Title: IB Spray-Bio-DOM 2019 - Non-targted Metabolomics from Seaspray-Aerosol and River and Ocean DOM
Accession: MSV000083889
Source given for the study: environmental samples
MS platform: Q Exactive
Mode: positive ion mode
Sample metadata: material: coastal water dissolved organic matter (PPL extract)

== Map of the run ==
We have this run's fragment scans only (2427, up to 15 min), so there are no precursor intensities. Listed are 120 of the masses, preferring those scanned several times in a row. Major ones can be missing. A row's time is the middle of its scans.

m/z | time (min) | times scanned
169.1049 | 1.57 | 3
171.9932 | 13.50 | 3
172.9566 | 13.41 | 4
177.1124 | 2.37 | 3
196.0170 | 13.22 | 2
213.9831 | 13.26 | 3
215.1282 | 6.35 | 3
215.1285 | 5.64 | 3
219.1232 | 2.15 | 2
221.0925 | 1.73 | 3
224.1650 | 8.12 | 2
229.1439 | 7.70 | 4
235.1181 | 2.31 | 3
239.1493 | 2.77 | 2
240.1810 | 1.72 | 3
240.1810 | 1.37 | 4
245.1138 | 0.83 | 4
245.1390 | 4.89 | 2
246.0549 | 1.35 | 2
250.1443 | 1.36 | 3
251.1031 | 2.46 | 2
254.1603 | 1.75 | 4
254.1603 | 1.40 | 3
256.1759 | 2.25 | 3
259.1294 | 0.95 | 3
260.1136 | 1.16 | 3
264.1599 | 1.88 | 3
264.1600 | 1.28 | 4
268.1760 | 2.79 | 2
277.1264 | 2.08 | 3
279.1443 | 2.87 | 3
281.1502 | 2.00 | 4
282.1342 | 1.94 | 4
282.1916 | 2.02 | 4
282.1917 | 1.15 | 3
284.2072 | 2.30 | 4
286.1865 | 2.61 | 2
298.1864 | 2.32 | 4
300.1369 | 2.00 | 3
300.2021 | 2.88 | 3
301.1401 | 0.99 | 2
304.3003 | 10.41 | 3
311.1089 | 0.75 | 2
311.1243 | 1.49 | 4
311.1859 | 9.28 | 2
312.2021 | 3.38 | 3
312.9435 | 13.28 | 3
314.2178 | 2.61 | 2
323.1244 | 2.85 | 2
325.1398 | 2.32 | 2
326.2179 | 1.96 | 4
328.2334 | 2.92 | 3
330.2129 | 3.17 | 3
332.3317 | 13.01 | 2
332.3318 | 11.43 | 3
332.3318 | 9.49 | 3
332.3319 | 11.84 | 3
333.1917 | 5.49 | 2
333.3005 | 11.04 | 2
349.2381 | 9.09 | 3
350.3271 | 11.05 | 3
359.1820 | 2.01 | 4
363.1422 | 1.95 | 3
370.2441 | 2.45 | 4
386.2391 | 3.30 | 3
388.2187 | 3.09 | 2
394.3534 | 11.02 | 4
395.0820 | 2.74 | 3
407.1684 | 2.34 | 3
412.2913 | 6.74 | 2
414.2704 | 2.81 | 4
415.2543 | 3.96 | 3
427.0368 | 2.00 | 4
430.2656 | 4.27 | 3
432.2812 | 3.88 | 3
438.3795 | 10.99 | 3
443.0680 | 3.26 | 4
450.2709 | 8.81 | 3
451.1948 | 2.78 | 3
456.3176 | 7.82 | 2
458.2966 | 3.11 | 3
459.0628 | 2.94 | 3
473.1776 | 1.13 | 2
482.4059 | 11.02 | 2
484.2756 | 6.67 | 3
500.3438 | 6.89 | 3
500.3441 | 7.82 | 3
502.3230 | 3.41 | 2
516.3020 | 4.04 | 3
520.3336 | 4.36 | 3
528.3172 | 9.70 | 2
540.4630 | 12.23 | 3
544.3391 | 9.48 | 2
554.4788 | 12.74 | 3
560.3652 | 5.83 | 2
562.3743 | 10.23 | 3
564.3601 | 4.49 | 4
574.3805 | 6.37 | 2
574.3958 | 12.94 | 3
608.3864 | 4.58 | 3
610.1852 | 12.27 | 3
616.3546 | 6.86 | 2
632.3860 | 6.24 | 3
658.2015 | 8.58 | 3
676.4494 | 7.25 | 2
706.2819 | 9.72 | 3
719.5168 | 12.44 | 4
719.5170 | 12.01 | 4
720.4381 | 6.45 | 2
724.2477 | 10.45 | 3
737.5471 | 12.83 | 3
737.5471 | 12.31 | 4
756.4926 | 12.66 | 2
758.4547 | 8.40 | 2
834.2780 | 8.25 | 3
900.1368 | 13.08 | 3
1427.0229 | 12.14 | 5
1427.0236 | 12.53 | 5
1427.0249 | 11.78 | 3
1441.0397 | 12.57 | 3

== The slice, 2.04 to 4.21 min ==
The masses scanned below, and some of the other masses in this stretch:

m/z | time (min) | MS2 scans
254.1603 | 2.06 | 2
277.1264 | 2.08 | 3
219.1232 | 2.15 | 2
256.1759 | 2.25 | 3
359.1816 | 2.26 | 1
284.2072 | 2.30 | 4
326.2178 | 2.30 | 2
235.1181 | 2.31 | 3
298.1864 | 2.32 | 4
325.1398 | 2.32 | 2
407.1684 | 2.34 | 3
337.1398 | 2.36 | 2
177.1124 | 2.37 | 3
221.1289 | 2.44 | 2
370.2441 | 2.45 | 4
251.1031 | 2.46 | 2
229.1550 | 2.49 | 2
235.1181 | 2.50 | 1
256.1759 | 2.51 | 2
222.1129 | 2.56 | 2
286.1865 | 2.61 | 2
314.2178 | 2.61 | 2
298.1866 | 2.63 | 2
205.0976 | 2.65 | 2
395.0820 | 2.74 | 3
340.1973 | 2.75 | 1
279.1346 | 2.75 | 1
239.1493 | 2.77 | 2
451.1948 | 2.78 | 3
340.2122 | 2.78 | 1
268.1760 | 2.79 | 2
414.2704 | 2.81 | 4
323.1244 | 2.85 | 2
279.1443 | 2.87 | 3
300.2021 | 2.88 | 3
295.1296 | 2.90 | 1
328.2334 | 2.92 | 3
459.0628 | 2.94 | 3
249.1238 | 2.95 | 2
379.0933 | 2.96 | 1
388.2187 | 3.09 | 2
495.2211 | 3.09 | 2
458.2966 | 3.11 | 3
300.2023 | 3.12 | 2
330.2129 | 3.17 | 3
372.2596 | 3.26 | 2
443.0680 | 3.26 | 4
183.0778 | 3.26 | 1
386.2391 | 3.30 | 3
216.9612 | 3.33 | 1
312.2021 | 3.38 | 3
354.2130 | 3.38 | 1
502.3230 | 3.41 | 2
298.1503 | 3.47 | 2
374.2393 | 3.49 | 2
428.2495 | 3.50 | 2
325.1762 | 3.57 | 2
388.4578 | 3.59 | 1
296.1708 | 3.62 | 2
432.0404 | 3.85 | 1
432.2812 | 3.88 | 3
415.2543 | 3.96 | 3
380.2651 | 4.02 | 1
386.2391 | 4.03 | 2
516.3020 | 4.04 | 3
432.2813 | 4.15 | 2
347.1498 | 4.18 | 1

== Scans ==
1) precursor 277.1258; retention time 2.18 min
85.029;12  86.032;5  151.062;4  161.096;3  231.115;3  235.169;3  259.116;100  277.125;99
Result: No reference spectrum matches. Candidate ion formulas, none certain: C16H21O2S+ 0.33. Losses from the precursor: H2O to 259.116. By mass alone: 85.029 C4H5O2+.

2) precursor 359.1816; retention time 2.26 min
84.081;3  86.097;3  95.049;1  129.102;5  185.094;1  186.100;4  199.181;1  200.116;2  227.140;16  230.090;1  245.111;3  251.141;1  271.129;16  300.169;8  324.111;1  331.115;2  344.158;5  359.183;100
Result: Ion formula probably C16H27N2O7+. This scan alone may not settle the call. Estimated probability 0.72.
Assigned peaks:
84.081 C5H10N+
86.097 C5H12N+
95.049 C6H7O+
129.102 C6H13N2O+
199.181 C11H23N2O+
227.140 C11H19N2O3+
271.129 C12H19N2O5+ loss of C4H8O2
300.169 C14H24N2O5+•
344.158 C15H24N2O7+•
359.183 C16H27N2O7+ (precursor)

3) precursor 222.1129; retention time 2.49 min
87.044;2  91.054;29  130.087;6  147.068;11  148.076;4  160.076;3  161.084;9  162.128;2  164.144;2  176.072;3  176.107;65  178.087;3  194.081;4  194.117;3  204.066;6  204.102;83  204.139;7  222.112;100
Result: The ion is C12H16NO3+. Estimated probability 1.00.
Assigned peaks:
91.054 C7H7+
130.087 C6H12NO2+ loss of C6H4O
147.068 C9H9NO+•
148.076 C9H10NO+ loss of C3H6O2
161.084 C10H11NO+•
176.072 C10H10NO2+ loss of C2H6O
176.107 C11H14NO+ loss of CH2O2
194.081 C10H12NO3+ loss of C2H4
204.102 C12H14NO2+ loss of H2O
222.112 C12H16NO3+ (precursor)

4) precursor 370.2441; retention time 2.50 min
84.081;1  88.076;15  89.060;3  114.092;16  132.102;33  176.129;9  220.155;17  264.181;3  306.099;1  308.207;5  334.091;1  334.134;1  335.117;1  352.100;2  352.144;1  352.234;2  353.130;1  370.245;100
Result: The ion is C16H36NO8+. Estimated probability 0.94.
Assigned peaks:
88.076 C4H10NO+
89.060 C4H9O2+
114.092 C6H12NO+
132.102 C6H14NO2+
176.129 C8H18NO3+
220.155 C10H22NO4+
264.181 C12H26NO5+
308.207 C14H30NO6+ loss of C2H6O2
352.234 C16H34NO7+ loss of H2O
370.245 C16H36NO8+ (precursor)

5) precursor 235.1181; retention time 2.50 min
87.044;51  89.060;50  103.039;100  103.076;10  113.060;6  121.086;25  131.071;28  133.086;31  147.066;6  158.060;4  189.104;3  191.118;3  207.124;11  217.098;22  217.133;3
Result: The ion is C10H19O6+. Possibly formed in the source. Estimated probability 0.99.
Assigned peaks:
87.044 C4H7O2+
89.060 C4H9O2+
103.039 C4H7O3+
103.076 C5H11O2+
113.060 C6H9O2+
121.086 C5H13O3+
131.071 C6H11O3+
147.066 C6H11O4+ loss of C4H8O2
207.124 C9H19O5+ loss of CO

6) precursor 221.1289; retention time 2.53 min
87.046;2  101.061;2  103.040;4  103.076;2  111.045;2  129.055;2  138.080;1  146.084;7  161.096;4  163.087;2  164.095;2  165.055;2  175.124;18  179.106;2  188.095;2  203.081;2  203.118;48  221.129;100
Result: C12H17N2O2+; most likely C12H16N2O2 as [M+H]+. No structure assigned. Estimated probability 0.74.
Assigned peaks:
146.084 C9H10N2+•
161.096 C11H13O+ loss of CH4N2O
175.124 C11H15N2+ loss of CH2O2
179.106 C11H15O2+ loss of CH2N2
203.118 C12H15N2O+ loss of H2O
221.129 C12H17N2O2+ (precursor)

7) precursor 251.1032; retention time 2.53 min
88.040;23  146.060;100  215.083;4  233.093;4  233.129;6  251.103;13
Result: C12H15N2O4+; most likely C12H14N2O4 as [M+H]+. No structure assigned. Estimated probability 0.80.
Assigned peaks:
88.040 C3H6NO2+
146.060 C9H8NO+
215.083 C12H11N2O2+ loss of 2 H2O
233.093 C12H13N2O3+ loss of H2O
251.103 C12H15N2O4+ (precursor)
Candidates for C12H14N2O4 [M+H]+, with the chance of each:
COC(=O)C(N)CC1(O)C(=O)Nc2ccccc21 (in silico) 10%
none of these 90%

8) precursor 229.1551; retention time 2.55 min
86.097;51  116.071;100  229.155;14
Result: C11H21N2O3+; most likely C11H20N2O3 as [M+H]+. No structure assigned. Estimated probability 0.99. Likely class: Carboxylic acids and derivatives.
Assigned peaks:
86.097 C5H12N+
116.071 C5H10NO2+
229.155 C11H21N2O3+ (precursor)
Candidates for C11H20N2O3 [M+H]+, with the chance of each:
Leucylproline, CC(C)CC(N)C(=O)N1CCCC1C(=O)O 13%
H-Ile-Pro-OH, CCC(C)C(N)C(=O)N1CCCC1C(=O)O 11%
none of these 76%

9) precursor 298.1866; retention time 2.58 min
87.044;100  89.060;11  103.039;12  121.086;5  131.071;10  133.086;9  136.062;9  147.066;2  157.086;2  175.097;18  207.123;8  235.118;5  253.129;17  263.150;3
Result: C12H28NO7+; most likely C12H24O7 as [M+NH4]+. No structure assigned. Estimated probability 0.92.
Assigned peaks:
87.044 C4H7O2+
89.060 C4H9O2+
103.039 C4H7O3+
121.086 C5H13O3+
131.071 C6H11O3+
207.123 C9H19O5+ loss of C3H9NO2
235.118 C10H19O6+
253.129 C10H21O7+ loss of C2H7N
Candidates for C12H24O7 [M+NH4]+, with the chance of each:
O=CCOCCOCCOCCOCCOCCO 7%
1,4,7,10,13,16-hexaoxacyclooctadecan-2-ol, OC1COCCOCCOCCOCCOCCO1 5%
none of these 88%

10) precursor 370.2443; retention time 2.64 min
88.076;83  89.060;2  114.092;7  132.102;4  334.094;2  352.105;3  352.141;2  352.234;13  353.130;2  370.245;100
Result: C16H36NO8+; most likely C16H35NO8 as [M+H]+. No structure assigned. Estimated probability 0.77.
Assigned peaks:
88.076 C4H10NO+
114.092 C6H12NO+
132.102 C6H14NO2+
352.234 C16H34NO7+ loss of H2O
370.245 C16H36NO8+ (precursor)
Candidates for C16H35NO8 [M+H]+, with the chance of each:
OCCNCCOCCOCCOCCOCCOCCOCCO 18%
NCCOCCOCCOCCOCCOCCOCCOCCO 14%
OCCOCCOCCOCCOCCOCCN(CCO)CCO (in silico) 3%
none of these 65%

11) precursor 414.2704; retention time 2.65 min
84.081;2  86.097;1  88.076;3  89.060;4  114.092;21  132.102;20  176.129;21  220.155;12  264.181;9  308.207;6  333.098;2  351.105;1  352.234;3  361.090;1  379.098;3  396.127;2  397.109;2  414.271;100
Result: C18H40NO9+; most likely C18H39NO9 as [M+H]+. No structure assigned. Estimated probability 0.93.
Assigned peaks:
84.081 C5H10N+
86.097 C5H12N+
88.076 C4H10NO+
89.060 C4H9O2+
114.092 C6H12NO+
132.102 C6H14NO2+
176.129 C8H18NO3+
220.155 C10H22NO4+
264.181 C12H26NO5+
308.207 C14H30NO6+
352.234 C16H34NO7+ loss of C2H6O2
414.271 C18H40NO9+ (precursor)

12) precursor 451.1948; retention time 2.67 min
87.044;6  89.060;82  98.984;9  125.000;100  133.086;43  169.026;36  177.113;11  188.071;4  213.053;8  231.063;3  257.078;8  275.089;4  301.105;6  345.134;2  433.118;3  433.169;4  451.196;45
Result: C16H36O12P+; most likely C16H35O12P as [M+H]+. No structure assigned. Estimated probability 0.93. Likely class: Organic phosphoric acids and derivatives.
Assigned peaks:
87.044 C4H7O2+
89.060 C4H9O2+
98.984 H4O4P+
125.000 C2H6O4P+
169.026 C4H10O5P+
177.113 C8H17O4+
213.053 C6H14O6P+
257.078 C8H18O7P+
301.105 C10H22O8P+
451.196 C16H36O12P+ (precursor)
Candidates for C16H35O12P [M+H]+, with the chance of each:
O=P(O)(O)OCCOCCOCCOCCOCCOCCOCCOCCO (in silico) 10%
O=P(O)(OCCOCCOCCOCCO)OCCOCCOCCOCCO (in silico) 6%
none of these 84%

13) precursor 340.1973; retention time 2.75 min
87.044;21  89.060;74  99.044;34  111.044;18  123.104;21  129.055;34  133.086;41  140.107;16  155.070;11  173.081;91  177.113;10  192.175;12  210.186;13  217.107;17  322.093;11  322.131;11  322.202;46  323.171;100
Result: The ion is C14H30NO8+. Estimated probability 0.99.
Assigned peaks:
87.044 C4H7O2+
89.060 C4H9O2+
99.044 C5H7O2+
111.044 C6H7O2+
129.055 C6H9O3+
155.070 C8H11O3+
173.081 C8H13O4+
177.113 C8H17O4+
192.175 C13H22N+
210.186 C13H24NO+
323.171 C14H27O8+ loss of NH3

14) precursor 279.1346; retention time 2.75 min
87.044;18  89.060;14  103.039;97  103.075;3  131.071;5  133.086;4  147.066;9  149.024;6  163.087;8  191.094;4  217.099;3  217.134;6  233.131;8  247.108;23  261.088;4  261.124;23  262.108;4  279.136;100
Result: Ion formula probably C14H19N2O4+. Estimated probability 0.86.
Assigned peaks:
87.044 C4H7O2+
103.039 C4H7O3+
131.071 C6H11O3+
147.066 C6H11O4+
149.024 C8H5O3+
163.087 C9H11N2O+
217.134 C13H17N2O+ loss of CH2O3
247.108 C13H15N2O3+ loss of CH4O
261.124 C14H17N2O3+ loss of H2O
279.136 C14H19N2O4+ (precursor)

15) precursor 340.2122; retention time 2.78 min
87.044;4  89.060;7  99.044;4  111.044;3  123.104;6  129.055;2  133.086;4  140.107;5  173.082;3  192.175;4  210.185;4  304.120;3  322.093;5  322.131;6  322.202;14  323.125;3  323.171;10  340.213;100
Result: The ion is C18H30NO5+. Estimated probability 0.98.
Assigned peaks:
87.044 C4H7O2+
99.044 C5H7O2+
111.044 C6H7O2+
129.055 C6H9O3+
140.107 C8H14NO+
173.082 C8H13O4+
192.175 C13H22N+
210.185 C13H24NO+
322.202 C18H28NO4+ loss of H2O
340.213 C18H30NO5+ (precursor)

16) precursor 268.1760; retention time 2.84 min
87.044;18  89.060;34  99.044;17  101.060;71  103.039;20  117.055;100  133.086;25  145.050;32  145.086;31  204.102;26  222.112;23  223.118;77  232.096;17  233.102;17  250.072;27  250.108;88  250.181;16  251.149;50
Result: C11H26NO6+; most likely C11H22O6 as [M+NH4]+. No structure assigned. Estimated probability 0.94.
Assigned peaks:
87.044 C4H7O2+
89.060 C4H9O2+
99.044 C5H7O2+
101.060 C5H9O2+
103.039 C4H7O3+
117.055 C5H9O3+
145.050 C6H9O4+
145.086 C7H13O3+
223.118 C9H19O6+ loss of C2H7N
251.149 C11H23O6+ loss of NH3

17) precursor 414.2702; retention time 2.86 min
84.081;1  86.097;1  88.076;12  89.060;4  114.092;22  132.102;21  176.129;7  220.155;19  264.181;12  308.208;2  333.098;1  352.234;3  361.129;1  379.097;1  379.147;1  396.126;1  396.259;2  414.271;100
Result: The ion is C18H40NO9+. Estimated probability 0.93.
Assigned peaks:
84.081 C5H10N+
86.097 C5H12N+
88.076 C4H10NO+
89.060 C4H9O2+
114.092 C6H12NO+
132.102 C6H14NO2+
176.129 C8H18NO3+
220.155 C10H22NO4+
264.181 C12H26NO5+
308.208 C14H30NO6+
352.234 C16H34NO7+ loss of C2H6O2
396.259 C18H38NO8+ loss of H2O
414.271 C18H40NO9+ (precursor)

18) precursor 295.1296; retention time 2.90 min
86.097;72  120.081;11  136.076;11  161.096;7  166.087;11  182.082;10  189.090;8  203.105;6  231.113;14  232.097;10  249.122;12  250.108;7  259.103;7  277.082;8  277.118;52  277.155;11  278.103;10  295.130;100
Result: The ion is C14H19N2O5+. Estimated probability 1.00.
Assigned peaks:
86.097 C5H12N+
120.081 C8H10N+
136.076 C8H10NO+
161.096 C11H13O+
166.087 C9H12NO2+
182.082 C9H12NO3+
231.113 C13H15N2O2+ loss of CH2O2 + H2O
232.097 C13H14NO3+ loss of CH5NO2
250.108 C13H16NO4+ loss of CH3NO
277.118 C14H17N2O4+ loss of H2O
278.103 C14H16NO5+ loss of NH3
295.130 C14H19N2O5+ (precursor)

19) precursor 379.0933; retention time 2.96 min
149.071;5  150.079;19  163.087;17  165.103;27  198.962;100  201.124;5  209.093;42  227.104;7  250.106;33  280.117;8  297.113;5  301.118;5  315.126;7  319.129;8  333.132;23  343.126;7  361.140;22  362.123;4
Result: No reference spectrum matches. Candidate ion formulas, none certain: C18H17F2N2O3S+ 0.24. By mass alone: 165.103 C9H13N2O+.

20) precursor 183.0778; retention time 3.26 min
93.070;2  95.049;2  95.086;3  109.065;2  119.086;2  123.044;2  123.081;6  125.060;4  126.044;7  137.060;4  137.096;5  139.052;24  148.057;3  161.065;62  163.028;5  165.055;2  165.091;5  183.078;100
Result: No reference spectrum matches. No formula scored well. By mass alone: 137.060 C8H9O2+, 125.060 C7H9O2+, 95.086 C7H11+.

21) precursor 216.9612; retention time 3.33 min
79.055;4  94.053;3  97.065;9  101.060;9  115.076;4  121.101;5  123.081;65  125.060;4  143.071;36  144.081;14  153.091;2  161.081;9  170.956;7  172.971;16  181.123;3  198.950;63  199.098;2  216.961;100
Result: Ion formula probably C6H6BrN2O2+. The call may need more than this one scan.

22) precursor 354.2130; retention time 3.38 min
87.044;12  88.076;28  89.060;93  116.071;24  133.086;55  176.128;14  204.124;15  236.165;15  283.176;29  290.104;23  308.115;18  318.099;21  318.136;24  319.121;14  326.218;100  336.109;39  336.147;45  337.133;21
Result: C15H32NO8+; most likely C15H31NO8 as [M+H]+. No structure assigned. Estimated probability 0.88.
Assigned peaks:
87.044 C4H7O2+
88.076 C4H10NO+
89.060 C4H9O2+
116.071 C5H10NO2+
176.128 C8H18NO3+
204.124 C9H18NO4+
236.165 C14H22NO2+
283.176 C12H27O7+ loss of C3H5NO
326.218 C14H32NO7+ loss of CO
Candidates for C15H31NO8 [M+H]+, with the chance of each:
O=CNCCOCCOCCOCCOCCOCCOCCO (in silico) 13%
none of these 87%

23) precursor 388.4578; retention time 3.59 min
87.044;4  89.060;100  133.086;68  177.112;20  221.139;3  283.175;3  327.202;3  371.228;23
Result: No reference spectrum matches. No formula scored well. By mass alone: 89.060 C4H9O2+.

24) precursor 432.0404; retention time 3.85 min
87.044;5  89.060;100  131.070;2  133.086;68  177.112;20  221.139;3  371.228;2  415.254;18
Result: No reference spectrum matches. Candidate ion formulas, none certain: C14H19NNaO9S2+ 0.45. By mass alone: 89.060 C4H9O2+, 87.044 C4H7O2+.

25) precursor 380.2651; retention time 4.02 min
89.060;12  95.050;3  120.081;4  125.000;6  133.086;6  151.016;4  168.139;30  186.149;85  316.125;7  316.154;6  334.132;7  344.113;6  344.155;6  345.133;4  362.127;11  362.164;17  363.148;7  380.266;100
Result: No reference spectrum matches. Candidate ion formulas, none certain: C18H38NO7+ 0.34. By mass alone: 168.139 C10H18NO+, 89.060 C4H9O2+.

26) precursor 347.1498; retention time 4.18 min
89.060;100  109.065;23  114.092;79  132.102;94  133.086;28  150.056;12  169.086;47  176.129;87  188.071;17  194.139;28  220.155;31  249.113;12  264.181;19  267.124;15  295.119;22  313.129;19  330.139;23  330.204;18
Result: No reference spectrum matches. No formula scored well. By mass alone: 169.086 C9H13O3+, 132.102 C6H14NO2+, 114.092 C6H12NO+, 109.065 C7H9O+, 89.060 C4H9O2+.

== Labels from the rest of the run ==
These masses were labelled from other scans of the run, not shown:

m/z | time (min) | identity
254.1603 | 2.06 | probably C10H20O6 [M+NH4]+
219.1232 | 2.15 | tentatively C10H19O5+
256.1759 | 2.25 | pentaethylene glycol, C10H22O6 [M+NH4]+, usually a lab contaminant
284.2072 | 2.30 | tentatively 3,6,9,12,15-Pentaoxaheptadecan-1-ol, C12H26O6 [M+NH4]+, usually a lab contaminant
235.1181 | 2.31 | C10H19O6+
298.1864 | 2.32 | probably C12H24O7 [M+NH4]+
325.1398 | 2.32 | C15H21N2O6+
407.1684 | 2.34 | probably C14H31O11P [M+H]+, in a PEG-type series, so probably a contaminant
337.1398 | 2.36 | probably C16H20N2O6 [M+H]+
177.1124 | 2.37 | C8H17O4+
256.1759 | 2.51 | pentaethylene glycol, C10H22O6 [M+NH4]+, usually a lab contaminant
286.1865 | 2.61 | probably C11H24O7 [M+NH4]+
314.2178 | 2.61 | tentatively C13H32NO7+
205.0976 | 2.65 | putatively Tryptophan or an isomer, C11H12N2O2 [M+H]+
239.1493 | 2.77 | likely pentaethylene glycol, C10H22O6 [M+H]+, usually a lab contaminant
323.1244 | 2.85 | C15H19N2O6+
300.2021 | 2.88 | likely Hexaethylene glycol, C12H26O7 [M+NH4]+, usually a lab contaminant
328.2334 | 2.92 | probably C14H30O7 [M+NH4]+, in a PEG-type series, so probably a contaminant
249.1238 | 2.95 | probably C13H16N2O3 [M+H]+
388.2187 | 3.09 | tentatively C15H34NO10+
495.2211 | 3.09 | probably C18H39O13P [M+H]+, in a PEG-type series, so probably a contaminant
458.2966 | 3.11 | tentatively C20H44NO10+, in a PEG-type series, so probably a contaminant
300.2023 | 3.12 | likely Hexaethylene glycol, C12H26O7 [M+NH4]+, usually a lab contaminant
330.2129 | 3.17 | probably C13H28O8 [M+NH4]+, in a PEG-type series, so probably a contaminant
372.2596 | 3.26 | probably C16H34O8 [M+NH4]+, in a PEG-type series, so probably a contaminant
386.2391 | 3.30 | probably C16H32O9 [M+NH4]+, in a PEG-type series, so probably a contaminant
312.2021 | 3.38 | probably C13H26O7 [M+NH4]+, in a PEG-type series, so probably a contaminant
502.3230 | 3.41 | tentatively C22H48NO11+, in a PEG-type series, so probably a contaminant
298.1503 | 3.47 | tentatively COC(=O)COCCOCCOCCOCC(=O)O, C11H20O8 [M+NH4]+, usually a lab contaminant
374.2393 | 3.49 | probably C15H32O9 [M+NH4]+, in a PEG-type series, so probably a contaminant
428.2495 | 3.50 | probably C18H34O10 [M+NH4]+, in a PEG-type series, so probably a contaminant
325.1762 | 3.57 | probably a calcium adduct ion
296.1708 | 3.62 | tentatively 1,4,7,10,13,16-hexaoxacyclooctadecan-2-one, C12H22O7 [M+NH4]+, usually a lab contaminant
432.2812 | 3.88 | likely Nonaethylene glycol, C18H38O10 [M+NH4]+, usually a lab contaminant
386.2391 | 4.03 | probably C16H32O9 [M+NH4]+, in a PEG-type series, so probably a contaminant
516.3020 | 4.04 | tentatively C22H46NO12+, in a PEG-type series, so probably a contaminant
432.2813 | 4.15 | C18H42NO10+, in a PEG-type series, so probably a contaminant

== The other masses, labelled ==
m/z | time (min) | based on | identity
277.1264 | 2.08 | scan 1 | not assigned
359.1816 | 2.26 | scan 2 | tentatively C16H27N2O7+
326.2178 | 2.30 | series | likely a PEG-type polymer or detergent, one of a series 44.026 Da apart in neutral mass
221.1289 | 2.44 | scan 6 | probably C12H16N2O2 [M+H]+
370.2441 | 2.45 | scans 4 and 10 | probably C16H35NO8 [M+H]+, in a PEG-type series, so probably a contaminant
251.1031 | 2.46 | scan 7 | probably C12H14N2O4 [M+H]+
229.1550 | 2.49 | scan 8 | probably C11H20N2O3 [M+H]+
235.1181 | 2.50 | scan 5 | C10H19O6+, in a PEG-type series, so probably a contaminant
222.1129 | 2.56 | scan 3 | C12H16NO3+
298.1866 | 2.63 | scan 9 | probably C12H24O7 [M+NH4]+
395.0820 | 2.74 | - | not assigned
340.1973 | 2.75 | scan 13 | C14H30NO8+, in a PEG-type series, so probably a contaminant
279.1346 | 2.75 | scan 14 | tentatively C14H19N2O4+
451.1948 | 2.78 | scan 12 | probably C16H35O12P [M+H]+, in a PEG-type series, so probably a contaminant
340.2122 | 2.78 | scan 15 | C18H30NO5+
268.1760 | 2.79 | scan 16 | probably C11H22O6 [M+NH4]+
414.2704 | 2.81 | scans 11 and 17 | probably C18H39NO9 [M+H]+, in a PEG-type series, so probably a contaminant
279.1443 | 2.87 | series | likely a PEG-type polymer or detergent, one of a series 44.026 Da apart in neutral mass
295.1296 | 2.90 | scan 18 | C14H19N2O5+
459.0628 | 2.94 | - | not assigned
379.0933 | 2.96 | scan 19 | not assigned
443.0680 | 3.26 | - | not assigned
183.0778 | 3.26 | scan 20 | not assigned
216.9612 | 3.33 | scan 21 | tentatively C6H6BrN2O2+
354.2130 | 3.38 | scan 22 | probably C15H31NO8 [M+H]+, in a PEG-type series, so probably a contaminant
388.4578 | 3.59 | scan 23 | not assigned
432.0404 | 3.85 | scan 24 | not assigned
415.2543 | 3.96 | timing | probably [M+H]+ of the molecule that gives 432.2812 (likely Nonaethylene glycol), usually a lab contaminant
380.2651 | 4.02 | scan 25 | not assigned
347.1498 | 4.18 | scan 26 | not assigned

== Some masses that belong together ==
- At 3.88 min, 2 masses probably come from one molecule, likely Nonaethylene glycol (C18H38O10), usually a lab contaminant: 432.2812 [M+NH4]+ and 415.2543 [M+H]+.